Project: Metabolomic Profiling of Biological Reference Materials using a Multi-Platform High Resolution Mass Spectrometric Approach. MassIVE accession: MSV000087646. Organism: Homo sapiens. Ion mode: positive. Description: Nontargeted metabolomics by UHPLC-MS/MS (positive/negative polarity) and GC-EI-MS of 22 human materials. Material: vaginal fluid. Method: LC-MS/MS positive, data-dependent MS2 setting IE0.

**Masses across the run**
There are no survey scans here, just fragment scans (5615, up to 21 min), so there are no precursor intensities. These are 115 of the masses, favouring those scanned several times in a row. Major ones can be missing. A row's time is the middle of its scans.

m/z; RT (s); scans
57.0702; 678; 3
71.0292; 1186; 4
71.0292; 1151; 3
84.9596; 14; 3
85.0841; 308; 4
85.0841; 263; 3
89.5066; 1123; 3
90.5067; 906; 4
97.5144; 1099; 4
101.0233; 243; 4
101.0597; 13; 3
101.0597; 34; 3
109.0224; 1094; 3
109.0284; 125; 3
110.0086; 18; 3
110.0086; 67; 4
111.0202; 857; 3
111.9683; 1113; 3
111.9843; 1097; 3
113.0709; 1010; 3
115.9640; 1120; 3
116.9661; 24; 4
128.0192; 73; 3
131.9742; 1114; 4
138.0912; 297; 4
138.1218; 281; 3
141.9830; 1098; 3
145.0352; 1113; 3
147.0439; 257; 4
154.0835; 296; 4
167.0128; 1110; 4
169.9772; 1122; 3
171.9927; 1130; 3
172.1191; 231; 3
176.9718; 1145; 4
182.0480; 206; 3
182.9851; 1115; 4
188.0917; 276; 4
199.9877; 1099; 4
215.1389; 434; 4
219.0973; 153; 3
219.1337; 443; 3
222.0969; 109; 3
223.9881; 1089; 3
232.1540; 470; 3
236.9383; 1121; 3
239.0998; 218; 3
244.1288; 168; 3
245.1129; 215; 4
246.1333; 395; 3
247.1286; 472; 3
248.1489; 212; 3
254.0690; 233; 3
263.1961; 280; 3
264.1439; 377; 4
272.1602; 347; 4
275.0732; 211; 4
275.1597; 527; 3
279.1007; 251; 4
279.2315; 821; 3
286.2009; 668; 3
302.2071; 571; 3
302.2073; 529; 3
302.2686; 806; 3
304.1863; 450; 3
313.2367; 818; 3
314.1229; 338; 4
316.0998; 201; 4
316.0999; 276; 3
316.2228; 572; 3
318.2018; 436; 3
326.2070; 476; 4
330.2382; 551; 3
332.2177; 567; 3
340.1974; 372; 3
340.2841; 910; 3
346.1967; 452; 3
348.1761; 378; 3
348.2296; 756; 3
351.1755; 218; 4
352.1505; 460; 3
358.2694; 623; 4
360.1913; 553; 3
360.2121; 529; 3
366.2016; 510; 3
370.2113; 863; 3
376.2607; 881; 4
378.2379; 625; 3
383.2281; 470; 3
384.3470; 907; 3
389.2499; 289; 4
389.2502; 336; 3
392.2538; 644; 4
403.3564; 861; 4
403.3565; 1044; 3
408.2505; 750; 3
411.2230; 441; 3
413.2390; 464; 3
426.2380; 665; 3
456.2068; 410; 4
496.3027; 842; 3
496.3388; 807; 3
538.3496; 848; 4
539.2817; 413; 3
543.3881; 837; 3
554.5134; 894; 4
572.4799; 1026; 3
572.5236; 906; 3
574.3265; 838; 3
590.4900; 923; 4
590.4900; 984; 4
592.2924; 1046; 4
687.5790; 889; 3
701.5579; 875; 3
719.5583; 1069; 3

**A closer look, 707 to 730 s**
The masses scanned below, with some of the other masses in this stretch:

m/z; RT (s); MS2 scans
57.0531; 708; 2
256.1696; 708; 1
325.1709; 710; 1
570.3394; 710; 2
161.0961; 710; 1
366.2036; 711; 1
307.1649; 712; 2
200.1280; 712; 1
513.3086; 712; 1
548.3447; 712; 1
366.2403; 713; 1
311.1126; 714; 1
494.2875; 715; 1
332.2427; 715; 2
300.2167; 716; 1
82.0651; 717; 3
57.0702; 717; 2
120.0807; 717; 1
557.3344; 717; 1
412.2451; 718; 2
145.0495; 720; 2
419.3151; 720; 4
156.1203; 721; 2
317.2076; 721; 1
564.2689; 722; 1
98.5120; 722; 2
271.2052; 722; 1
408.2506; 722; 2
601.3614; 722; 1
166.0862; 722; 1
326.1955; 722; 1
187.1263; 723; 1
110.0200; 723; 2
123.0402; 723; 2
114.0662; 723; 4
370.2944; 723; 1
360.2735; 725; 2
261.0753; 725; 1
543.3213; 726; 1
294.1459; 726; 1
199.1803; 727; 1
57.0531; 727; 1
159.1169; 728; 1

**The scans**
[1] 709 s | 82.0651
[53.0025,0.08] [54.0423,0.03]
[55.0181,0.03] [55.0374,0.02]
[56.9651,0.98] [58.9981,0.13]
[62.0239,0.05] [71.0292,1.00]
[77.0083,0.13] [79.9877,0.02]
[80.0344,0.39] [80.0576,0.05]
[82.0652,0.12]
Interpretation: Composition C5H8N+; not identified further. This ion alone may not settle the call. Some main peaks are unassigned, so the spectrum may be mixed.

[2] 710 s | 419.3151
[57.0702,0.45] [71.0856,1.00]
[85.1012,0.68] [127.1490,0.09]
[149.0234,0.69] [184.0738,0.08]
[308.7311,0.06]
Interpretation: Likely formula C26H42O4 ([M+H]+, ion C26H43O4+).
Fragment ions:
- 57.0702 C4H9+
- 71.0856 C5H11+
- 85.1012 C6H13+
- 127.1490 C9H19+
- 149.0234 C8H5O3+

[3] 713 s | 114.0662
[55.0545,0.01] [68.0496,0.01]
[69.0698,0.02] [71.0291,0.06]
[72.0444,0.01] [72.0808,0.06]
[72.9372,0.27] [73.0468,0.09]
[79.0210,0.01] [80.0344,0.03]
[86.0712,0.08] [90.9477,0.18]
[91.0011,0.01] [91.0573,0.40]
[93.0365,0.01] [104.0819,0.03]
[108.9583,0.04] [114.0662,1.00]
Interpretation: Ion formula probably C4H8N3O+. This spectrum alone may not be enough to confirm it.

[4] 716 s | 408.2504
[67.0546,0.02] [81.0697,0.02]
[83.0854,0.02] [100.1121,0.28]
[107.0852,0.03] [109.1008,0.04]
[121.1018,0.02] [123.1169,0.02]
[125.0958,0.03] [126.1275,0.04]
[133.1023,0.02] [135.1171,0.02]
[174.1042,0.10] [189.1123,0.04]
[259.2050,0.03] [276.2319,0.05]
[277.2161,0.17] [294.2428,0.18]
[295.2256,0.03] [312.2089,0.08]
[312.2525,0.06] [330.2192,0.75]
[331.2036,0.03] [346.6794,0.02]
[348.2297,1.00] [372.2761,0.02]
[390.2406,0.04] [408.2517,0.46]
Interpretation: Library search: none. Candidate ion formulas, none certain: C19H39NO6P+ 0.83. The first would be C19H38NO6P as [M+H]+. Under C19H39NO6P+: assigned product ions: 390.2406 C19H37NO5P+, 348.2297 C17H35NO4P+, 330.2192 C17H33NO3P+, 312.2525 C18H34NO3+, 294.2428 C18H32NO2+, 277.2161 C18H29O2+, 276.2319 C18H30NO+, 100.1121 C6H14N+. Neutral losses: C2H4O2 to 348.2297.

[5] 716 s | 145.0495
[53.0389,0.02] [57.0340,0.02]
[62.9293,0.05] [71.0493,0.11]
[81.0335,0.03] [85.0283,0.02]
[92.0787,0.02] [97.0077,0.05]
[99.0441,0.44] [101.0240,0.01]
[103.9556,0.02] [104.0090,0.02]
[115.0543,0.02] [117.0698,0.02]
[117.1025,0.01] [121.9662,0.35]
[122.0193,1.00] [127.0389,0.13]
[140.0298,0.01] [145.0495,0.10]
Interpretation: Composition C6H9O4+; not identified further. Possibly formed in the source. Some main peaks are unassigned, so the spectrum may be mixed.

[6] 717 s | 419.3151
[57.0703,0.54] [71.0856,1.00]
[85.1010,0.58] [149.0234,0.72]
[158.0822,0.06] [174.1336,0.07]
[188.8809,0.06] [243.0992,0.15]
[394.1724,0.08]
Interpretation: Likely formula C26H42O4 ([M+H]+, ion C26H43O4+). Class: Benzene and substituted derivatives.
Fragment ions:
- 57.0703 C4H9+
- 71.0856 C5H11+
- 85.1010 C6H13+
- 149.0234 C8H5O3+

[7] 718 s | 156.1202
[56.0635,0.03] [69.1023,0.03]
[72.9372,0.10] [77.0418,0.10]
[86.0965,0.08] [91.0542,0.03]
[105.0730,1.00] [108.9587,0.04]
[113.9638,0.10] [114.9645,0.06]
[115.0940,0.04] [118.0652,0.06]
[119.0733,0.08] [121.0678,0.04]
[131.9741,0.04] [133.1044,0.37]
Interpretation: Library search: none. No formula scored well.

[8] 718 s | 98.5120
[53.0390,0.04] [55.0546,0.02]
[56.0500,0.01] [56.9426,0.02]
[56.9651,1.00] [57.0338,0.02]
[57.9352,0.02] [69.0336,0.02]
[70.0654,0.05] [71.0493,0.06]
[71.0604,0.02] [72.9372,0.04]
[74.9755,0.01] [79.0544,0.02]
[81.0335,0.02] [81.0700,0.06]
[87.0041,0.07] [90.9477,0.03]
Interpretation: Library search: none. No formula scored well.

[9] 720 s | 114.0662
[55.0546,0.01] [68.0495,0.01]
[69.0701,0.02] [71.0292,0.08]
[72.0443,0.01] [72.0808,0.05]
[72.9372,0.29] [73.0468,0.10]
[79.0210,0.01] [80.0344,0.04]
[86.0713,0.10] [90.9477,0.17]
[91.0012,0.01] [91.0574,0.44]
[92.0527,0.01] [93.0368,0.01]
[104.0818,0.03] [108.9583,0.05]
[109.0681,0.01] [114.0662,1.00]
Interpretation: Ion formula probably C4H8N3O+. This spectrum alone may not be enough to confirm it.

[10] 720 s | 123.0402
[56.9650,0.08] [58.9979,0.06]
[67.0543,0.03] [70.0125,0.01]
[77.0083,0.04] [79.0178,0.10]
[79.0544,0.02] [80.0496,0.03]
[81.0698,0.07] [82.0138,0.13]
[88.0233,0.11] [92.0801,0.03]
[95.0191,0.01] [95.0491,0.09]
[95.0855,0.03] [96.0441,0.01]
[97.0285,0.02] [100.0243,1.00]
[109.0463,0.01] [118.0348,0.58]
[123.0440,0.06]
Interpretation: Likely magnesium adduct ion: MgC4H7N2O+.

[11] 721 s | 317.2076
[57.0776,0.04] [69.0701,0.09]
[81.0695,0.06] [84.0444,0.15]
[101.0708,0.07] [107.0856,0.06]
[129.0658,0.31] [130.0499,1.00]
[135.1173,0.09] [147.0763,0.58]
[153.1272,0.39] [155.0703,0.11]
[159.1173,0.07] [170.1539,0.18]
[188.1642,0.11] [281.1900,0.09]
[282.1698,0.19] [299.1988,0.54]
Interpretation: Likely formula C15H28N2O5 ([M+H]+, ion C15H29N2O5+).
Fragment ions:
- 69.0701 C5H9+
- 81.0695 C6H9+
- 84.0444 C4H6NO+
- 101.0708 C4H9N2O+
- 107.0856 C8H11+
- 129.0658 C5H9N2O2+
- 130.0499 C5H8NO3+
- 135.1173 C10H15+
- 147.0763 C5H11N2O3+
- 153.1272 C10H17O+
- 155.0703 C8H11O3+
- 159.1173 C12H15+
- 170.1539 C10H20NO+
- 188.1642 C10H22NO2+
- 282.1698 C15H24NO4+ loss of H2O + NH3
Candidates for C15H28N2O5 [M+H]+, with the chance of each:
- 3-hydroxydecanoyl glutamine, CCCCCCCC(O)CC(=O)NC(CCC(N)=O)C(=O)O (in silico) (0.12)
- NC(=O)CCC(NC(=O)CCCCCCCCCO)C(=O)O (in silico) (0.03)
- none of these (0.85)

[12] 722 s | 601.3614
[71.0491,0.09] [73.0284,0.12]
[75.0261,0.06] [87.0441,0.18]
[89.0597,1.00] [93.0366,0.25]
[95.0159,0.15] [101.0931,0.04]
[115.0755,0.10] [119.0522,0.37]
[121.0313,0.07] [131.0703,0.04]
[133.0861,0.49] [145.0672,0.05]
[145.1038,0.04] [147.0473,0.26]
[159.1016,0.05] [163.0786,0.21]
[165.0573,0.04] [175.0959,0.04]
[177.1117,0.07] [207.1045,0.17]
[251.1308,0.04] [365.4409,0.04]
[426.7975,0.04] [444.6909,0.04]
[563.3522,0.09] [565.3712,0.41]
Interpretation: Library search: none. No formula scored well. Fragments with one fitting formula: 159.1016 C8H15O3+, 133.0861 C6H13O3+, 115.0755 C6H11O2+, 89.0597 C4H9O2+, 87.0441 C4H7O2+, 73.0284 C3H5O2+, 71.0491 C4H7O+. Possible markers: 133.0861 (polyethylene glycol unit), 89.0597 (polyethylene glycol unit).

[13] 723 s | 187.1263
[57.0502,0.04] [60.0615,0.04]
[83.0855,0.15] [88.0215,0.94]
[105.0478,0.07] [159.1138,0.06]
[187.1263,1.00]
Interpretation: [M+H]+ of C9H18N2S, probably 3-cyclohexyl-1,1-dimethylthiourea, CN(C)C(=S)NC1CCCCC1.
Fragment ions:
- 83.0855 C6H11+ from *C1CCCCC1
- 88.0215 C3H6NS+ loss of C6H13N
- 105.0478 C3H9N2S+ loss of C6H10
- 187.1263 C9H19N2S+ (precursor)
Candidates for C9H18N2S [M+H]+, with the chance of each:
- 3-cyclohexyl-1,1-dimethylthiourea, CN(C)C(=S)NC1CCCCC1 (0.74)
- none of these (0.26)

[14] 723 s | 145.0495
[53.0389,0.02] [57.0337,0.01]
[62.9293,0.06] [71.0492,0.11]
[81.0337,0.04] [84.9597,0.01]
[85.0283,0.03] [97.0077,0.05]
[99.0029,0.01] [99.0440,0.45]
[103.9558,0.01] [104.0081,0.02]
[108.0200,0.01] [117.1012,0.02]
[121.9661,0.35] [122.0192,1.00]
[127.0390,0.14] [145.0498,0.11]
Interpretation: Composition C6H9O4+; not identified further. Possibly formed in the source. Some main peaks are unassigned, so the spectrum may be mixed.

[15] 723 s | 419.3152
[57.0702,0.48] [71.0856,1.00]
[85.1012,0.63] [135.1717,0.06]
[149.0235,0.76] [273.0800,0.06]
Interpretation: Likely formula C26H42O4 ([M+H]+, ion C26H43O4+).
Fragment ions:
- 57.0702 C4H9+
- 71.0856 C5H11+
- 85.1012 C6H13+
- 149.0235 C8H5O3+

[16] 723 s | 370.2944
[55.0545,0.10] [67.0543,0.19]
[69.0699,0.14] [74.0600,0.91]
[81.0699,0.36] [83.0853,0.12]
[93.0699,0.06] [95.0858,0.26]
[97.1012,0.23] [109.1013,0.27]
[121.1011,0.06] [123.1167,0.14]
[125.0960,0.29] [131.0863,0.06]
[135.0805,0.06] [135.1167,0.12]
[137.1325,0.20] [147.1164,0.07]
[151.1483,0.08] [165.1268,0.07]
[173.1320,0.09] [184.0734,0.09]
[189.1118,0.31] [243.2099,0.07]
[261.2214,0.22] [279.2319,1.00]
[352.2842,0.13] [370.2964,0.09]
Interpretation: Composition C21H40NO4+; not identified further.
Fragment ions:
- 55.0545 C4H7+
- 67.0543 C5H7+
- 69.0699 C5H9+
- 74.0600 C3H8NO+
- 81.0699 C6H9+
- 83.0853 C6H11+
- 93.0699 C7H9+
- 95.0858 C7H11+
- 97.1012 C7H13+
- 109.1013 C8H13+
- 121.1011 C9H13+
- 123.1167 C9H15+
- 125.0960 C8H13O+
- 131.0863 C10H11+
- 135.0805 C9H11O+
- 135.1167 C10H15+
- 137.1325 C10H17+
- 147.1164 C11H15+
- 151.1483 C11H19+
- 165.1268 C11H17O+
- 173.1320 C13H17+
- 189.1118 C9H17O4+
- 243.2099 C18H27+
- 261.2214 C18H29O+
- 279.2319 C18H31O2+ loss of C3H9NO2
- 352.2842 C21H38NO3+ loss of H2O
- 370.2964 C21H40NO4+ (precursor)

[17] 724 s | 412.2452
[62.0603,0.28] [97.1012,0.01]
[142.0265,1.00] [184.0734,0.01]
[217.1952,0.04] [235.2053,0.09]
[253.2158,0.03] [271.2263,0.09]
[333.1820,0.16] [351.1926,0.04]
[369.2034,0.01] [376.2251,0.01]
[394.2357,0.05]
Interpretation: Likely formula C18H38NO7P ([M+H]+, ion C18H39NO7P+).
Fragment ions:
- 62.0603 C2H8NO+
- 142.0265 C2H9NO4P+
- 235.2053 C16H27O+
- 271.2263 C16H31O3+
- 333.1820 C16H30O5P+
- 394.2357 C18H37NO6P+ loss of H2O

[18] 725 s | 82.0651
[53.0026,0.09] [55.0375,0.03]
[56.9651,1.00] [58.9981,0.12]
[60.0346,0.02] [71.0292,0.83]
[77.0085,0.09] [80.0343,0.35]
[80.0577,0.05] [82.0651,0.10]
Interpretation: Composition C5H8N+; not identified further. This ion alone may not settle the call. Some main peaks are unassigned, so the spectrum may be mixed.

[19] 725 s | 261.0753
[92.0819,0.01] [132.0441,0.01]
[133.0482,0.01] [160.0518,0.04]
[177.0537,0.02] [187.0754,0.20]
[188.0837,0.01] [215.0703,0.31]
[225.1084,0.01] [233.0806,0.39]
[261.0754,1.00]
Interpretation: Composition C14H13O5+; not identified further.
Fragment ions:
- 177.0537 C10H9O3+ loss of C4H4O2
- 187.0754 C12H11O2+ loss of C2H2O3
- 215.0703 C13H11O3+ loss of CH2O2
- 233.0806 C13H13O4+ loss of CO
- 261.0754 C14H13O5+ (precursor)

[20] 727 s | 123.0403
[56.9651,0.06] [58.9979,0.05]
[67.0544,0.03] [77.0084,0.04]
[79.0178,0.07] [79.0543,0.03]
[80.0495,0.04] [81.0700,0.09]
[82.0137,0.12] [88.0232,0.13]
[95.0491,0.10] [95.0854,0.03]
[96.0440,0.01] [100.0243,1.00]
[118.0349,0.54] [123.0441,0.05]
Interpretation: Likely magnesium adduct ion: MgC4H7N2O+.

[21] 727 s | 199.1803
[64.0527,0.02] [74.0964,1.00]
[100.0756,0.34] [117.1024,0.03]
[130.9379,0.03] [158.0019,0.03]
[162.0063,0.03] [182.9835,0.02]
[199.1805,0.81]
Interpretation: Likely formula C11H22N2O ([M+H]+, ion C11H23N2O+).
Fragment ions:
- 74.0964 C4H12N+
- 100.0756 C5H10NO+ loss of C6H13N
- 199.1805 C11H23N2O+ (precursor)
Candidates for C11H22N2O [M+H]+, with the chance of each:
- 3-cyclohexyl-1,1-diethylurea, CCN(CC)C(=O)NC1CCCCC1 (0.20)
- none of these (0.80)

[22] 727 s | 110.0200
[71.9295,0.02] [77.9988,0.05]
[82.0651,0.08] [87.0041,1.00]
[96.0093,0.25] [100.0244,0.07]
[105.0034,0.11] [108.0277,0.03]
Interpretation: Reads as inorganic or metal-containing ion.

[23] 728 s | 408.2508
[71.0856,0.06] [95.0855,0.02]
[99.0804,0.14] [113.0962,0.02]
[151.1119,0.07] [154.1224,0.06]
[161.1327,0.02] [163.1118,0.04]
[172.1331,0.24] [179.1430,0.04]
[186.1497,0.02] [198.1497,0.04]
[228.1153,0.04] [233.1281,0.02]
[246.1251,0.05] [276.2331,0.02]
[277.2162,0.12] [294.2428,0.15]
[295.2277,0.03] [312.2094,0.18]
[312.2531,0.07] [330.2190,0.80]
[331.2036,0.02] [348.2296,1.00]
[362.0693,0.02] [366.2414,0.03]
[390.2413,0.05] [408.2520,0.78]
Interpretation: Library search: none. Candidate ion formulas, none certain: C19H39NO6P+ 0.84. The first would be C19H38NO6P as [M+H]+. Under C19H39NO6P+: assigned product ions: 390.2413 C19H37NO5P+, 348.2296 C17H35NO4P+, 330.2190 C17H33NO3P+, 312.2531 C18H34NO3+, 294.2428 C18H32NO2+, 277.2162 C18H29O2+, 246.1251 C11H21NO3P+, 172.1331 C9H18NO2+, 163.1118 C11H15O+, 154.1224 C9H16NO+, 151.1119 C10H15O+, 99.0804 C6H11O+, 71.0856 C5H11+. Neutral losses: C2H4O2 to 348.2296.

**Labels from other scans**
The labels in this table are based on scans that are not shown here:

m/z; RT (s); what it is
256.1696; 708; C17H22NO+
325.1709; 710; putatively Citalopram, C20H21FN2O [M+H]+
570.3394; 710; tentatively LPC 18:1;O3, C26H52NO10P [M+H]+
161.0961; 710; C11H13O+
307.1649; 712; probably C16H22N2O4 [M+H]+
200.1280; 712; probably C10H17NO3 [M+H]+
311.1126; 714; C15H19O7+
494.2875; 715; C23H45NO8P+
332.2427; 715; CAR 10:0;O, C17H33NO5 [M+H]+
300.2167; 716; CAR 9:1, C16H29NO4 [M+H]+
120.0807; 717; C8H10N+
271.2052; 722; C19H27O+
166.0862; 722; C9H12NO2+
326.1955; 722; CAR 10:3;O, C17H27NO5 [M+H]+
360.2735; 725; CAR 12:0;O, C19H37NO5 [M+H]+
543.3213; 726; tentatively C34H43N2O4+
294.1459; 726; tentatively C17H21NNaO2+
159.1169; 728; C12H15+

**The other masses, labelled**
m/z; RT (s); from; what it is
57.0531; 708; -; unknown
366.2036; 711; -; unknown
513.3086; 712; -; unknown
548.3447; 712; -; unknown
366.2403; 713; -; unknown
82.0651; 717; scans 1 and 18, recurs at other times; probably C5H8N+ (the spectrum may be mixed) (perhaps background, or a peak's tail)
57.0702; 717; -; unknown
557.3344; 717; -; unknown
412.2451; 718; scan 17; probably C18H38NO7P [M+H]+
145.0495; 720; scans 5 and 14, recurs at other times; probably C6H9O4+ (the spectrum may be mixed) (perhaps background, or a peak's tail)
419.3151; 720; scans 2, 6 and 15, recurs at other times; probably C26H42O4 [M+H]+ (perhaps background, or a peak's tail)
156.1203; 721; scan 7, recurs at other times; unknown (perhaps background, or a peak's tail)
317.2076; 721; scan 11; probably C15H28N2O5 [M+H]+
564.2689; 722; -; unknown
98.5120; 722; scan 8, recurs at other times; unknown (perhaps background, or a peak's tail)
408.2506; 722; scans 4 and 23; unknown
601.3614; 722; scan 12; unknown
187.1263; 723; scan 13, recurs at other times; likely 3-cyclohexyl-1,1-dimethylthiourea, C9H18N2S [M+H]+ (perhaps background, or a peak's tail)
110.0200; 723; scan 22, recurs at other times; probably an inorganic or metal-containing ion (perhaps background, or a peak's tail)
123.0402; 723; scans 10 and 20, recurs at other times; probably a magnesium adduct ion (perhaps background, or a peak's tail)
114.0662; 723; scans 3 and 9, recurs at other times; tentatively C4H8N3O+ (perhaps background, or a peak's tail)
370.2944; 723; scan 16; C21H40NO4+
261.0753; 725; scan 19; C14H13O5+
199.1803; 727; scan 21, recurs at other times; probably C11H22N2O [M+H]+ (perhaps background, or a peak's tail)
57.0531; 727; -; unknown